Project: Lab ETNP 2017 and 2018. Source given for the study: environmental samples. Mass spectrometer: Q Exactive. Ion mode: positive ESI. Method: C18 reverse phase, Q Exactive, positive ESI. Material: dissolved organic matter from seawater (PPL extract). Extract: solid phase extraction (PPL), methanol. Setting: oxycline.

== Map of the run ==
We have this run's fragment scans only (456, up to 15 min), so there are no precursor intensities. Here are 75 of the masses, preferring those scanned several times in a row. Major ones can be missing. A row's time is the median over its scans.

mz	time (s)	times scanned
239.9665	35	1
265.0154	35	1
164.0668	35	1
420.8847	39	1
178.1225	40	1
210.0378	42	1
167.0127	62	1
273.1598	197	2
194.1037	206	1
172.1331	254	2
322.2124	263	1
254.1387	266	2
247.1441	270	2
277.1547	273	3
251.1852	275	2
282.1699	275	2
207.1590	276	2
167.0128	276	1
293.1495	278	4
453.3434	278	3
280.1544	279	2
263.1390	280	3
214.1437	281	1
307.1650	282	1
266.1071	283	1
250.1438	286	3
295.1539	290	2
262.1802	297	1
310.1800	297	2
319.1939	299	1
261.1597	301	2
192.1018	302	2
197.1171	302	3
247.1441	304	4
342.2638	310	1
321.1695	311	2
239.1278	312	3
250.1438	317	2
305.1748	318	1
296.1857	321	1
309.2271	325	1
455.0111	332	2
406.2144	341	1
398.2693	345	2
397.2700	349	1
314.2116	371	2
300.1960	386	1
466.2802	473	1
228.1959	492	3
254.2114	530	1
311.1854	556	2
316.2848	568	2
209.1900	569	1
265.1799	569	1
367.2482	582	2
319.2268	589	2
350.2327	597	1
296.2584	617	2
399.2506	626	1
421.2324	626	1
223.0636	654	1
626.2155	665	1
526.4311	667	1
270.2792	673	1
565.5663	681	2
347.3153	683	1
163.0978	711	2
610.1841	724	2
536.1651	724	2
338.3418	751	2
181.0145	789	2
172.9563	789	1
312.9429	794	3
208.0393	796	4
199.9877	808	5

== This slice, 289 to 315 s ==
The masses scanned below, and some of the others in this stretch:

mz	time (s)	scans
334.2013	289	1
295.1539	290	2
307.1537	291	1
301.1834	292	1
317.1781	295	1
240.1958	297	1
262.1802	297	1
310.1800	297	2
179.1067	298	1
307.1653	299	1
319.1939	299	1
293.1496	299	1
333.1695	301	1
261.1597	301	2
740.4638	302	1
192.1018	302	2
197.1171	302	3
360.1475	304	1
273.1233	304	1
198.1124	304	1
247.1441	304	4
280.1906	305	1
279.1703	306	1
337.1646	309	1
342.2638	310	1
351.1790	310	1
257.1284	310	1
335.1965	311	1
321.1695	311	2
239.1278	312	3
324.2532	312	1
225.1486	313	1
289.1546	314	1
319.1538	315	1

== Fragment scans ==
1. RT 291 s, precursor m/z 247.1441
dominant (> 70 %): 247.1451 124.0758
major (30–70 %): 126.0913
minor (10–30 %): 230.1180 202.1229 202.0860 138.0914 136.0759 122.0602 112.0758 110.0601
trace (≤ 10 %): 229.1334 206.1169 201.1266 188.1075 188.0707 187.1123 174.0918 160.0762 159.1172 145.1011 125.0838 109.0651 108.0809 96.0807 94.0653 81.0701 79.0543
The ion is C14H19N2O2+. (p = 0.98)

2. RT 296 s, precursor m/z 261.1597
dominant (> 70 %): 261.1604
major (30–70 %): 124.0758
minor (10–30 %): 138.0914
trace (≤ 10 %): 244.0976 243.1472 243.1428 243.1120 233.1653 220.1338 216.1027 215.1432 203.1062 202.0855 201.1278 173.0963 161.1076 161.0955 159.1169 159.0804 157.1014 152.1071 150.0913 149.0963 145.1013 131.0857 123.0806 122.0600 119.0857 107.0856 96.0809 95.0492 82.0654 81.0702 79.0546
Assigned ions: 138.0914 C8H12NO+, 124.0758 C7H10NO+. The ion is C15H21N2O2+. (p = 0.99)

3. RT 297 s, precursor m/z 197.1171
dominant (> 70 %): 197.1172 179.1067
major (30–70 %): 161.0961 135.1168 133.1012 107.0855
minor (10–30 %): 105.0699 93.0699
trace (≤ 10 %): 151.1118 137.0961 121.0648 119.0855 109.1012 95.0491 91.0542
Assigned product ions: 179.1067 C11H15O2+, 161.0961 C11H13O+, 135.1168 C10H15+, 133.1012 C10H13+, 107.0855 C8H11+, 93.0699 C7H9+. [M+H]+ of Loliolide (C11H16O3); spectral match. CC1(C)CC(O)CC2(C)OC(=O)C=C12 A positional isomer or stereoisomer could give the same spectrum.

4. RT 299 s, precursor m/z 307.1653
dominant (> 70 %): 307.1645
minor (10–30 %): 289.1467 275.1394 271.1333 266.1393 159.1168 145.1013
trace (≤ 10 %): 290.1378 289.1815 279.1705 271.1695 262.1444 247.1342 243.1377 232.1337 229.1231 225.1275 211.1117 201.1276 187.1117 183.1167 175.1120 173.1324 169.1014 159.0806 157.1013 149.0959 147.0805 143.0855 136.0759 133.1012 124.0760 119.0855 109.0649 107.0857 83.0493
Losses from the precursor: NH3 to 290.1378, CH4O to 275.1394, CH3NO to 262.1444, C2H5NO2 to 232.1337. Tentative composition C16H23N2O4+. This scan alone may not settle the call. (p = 0.86)

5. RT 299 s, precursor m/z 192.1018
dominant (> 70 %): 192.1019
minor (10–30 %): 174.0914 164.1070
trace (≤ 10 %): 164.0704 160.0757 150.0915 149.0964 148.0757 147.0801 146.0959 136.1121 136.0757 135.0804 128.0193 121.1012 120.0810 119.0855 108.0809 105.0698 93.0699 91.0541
Fragment formulas: 174.0914 C11H12NO+, 164.1070 C10H14NO+, 160.0757 C10H10NO+, 148.0757 C9H10NO+, 136.1121 C9H14N+, 121.1012 C9H13+. The ion is C11H14NO2+. (p = 0.99)

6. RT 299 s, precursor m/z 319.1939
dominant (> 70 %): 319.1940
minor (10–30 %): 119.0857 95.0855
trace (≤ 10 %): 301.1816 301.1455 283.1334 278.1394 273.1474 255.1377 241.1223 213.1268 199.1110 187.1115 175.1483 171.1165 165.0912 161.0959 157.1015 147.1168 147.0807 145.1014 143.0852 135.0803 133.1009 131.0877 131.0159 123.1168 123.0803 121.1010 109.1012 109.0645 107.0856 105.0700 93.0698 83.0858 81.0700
Assigned ions: 119.0857 C9H11+, 95.0855 C7H11+. Best formula C16H30O4S as [M+H]+; not identified further.

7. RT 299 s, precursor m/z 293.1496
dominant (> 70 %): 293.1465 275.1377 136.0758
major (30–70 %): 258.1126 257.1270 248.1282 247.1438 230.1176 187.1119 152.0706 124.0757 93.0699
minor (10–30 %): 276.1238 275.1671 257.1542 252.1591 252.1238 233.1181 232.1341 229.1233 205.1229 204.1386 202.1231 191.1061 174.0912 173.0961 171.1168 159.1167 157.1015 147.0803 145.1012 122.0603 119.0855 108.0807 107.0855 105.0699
Losses from the precursor: NH3 to 276.1238, H2O + NH3 to 258.1126, CH3NO to 248.1282, CH2O2 to 247.1438. Fragments with one fitting formula: 159.1167 C12H15+, 152.0706 C8H10NO2+, 136.0758 C8H10NO+, 124.0757 C7H10NO+, 93.0699 C7H9+. No formula scored well. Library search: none.

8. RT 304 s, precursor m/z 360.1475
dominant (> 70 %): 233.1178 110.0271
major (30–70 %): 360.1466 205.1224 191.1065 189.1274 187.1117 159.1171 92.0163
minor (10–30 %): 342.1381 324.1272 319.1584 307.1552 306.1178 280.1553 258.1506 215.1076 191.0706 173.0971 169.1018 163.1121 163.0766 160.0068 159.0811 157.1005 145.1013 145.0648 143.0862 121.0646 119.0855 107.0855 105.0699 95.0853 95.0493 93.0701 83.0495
Peaks explained: 233.1178 C14H17O3+, 110.0271 C2H8NO2S+. Tentative composition C16H26NO6S+. (p = 0.79)

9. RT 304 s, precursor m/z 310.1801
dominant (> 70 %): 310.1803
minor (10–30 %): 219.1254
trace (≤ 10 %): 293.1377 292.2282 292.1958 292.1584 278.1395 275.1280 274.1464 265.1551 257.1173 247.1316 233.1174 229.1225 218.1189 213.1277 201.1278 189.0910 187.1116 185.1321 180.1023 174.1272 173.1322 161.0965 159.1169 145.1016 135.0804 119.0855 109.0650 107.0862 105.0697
Assigned ions: 229.1225 C15H17O2+, 174.1272 C12H16N+. Tentative composition C20H24NO2+. (p = 0.79)

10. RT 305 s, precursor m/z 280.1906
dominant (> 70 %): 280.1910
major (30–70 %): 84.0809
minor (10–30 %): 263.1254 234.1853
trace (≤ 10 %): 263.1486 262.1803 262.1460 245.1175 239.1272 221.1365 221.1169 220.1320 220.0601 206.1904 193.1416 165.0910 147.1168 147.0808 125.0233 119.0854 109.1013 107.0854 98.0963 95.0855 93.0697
Peaks explained: 234.1853 C15H24NO+, 84.0809 C5H10N+. The ion is C16H26NO3+. (p = 0.99)

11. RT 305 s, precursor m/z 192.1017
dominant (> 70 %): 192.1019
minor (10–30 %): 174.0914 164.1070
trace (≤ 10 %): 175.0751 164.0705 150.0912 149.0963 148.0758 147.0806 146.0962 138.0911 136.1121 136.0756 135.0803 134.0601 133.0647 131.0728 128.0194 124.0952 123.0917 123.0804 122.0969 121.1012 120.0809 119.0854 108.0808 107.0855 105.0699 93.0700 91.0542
Fragment formulas: 174.0914 C11H12NO+, 164.1070 C10H14NO+, 148.0758 C9H10NO+, 146.0962 C10H12N+, 136.1121 C9H14N+, 121.1012 C9H13+. The ion is C11H14NO2+. (p = 0.99)

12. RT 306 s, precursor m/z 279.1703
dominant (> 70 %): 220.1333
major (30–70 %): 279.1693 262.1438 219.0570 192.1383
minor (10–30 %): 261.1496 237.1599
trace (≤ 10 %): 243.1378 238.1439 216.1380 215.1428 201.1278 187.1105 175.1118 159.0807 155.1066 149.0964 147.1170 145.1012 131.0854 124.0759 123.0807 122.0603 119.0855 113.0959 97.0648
Assigned product ions: 220.1333 C13H18NO2+, 192.1383 C12H18NO+. The ion is C15H23N2O3+. (p = 0.98)

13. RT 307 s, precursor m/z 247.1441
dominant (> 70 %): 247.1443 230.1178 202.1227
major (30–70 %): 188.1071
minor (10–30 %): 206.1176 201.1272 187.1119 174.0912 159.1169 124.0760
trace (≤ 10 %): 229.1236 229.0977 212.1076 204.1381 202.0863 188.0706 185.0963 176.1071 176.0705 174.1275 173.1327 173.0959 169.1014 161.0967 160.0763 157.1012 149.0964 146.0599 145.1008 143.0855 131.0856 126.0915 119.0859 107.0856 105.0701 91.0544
Assigned ions: 230.1178 C14H16NO2+, 202.1227 C13H16NO+, 188.1071 C12H14NO+. The ion is C14H19N2O2+. (p = 0.97)

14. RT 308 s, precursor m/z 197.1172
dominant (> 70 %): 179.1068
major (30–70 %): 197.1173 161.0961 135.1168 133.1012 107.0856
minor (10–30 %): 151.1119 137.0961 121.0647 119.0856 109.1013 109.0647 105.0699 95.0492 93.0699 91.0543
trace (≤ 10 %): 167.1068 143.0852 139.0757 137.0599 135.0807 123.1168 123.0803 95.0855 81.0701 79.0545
Neutral losses: H2O (water) to 179.1068. Neutral formula C11H16O3 ([M+H]+); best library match Loliolide, SMILES CC1(C)CC(O)CC2(C)OC(=O)C=C12. Regioisomers cannot be ruled out by MS2.

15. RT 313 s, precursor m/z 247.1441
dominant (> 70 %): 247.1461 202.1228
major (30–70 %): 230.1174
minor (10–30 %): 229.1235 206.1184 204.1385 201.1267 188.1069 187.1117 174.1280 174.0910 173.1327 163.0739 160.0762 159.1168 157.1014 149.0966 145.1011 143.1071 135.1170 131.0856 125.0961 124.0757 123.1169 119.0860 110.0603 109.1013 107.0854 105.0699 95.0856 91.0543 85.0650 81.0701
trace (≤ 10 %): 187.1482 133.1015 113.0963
Peaks explained: 230.1174 C14H16NO2+, 202.1228 C13H16NO+. The ion is C14H19N2O2+. (p = 0.97)

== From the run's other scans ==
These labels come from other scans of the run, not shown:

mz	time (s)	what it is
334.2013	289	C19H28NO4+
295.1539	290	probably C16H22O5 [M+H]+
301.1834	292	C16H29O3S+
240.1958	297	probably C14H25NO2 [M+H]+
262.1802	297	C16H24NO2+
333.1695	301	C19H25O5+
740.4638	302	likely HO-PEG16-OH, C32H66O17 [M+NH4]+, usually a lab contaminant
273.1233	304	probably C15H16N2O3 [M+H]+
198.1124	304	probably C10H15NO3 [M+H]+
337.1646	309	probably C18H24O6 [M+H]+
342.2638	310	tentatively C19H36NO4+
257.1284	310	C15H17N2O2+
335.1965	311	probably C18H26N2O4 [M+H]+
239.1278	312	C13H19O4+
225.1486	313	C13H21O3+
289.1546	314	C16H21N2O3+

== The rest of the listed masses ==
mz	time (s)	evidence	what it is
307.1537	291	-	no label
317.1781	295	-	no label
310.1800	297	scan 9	tentatively C20H24NO2+
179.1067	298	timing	probably [M+H-H2O]+ of the molecule that gives 197.1171 (putatively Loliolide)
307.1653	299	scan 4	tentatively C16H23N2O4+
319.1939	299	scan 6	probably C16H30O4S [M+H]+
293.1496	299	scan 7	no label
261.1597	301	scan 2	C15H21N2O2+
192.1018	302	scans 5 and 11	C11H14NO2+
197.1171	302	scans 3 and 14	putatively Loliolide, C11H16O3 [M+H]+
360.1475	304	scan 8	tentatively C16H26NO6S+
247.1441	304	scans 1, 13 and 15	C14H19N2O2+
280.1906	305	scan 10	C16H26NO3+
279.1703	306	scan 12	C15H23N2O3+
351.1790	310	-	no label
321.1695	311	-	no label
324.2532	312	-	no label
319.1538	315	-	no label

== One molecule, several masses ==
- At 302 s, 2 masses probably come from one molecule, putatively Loliolide (C11H16O3): 197.1171 [M+H]+ and 179.1067 [M+H-H2O]+.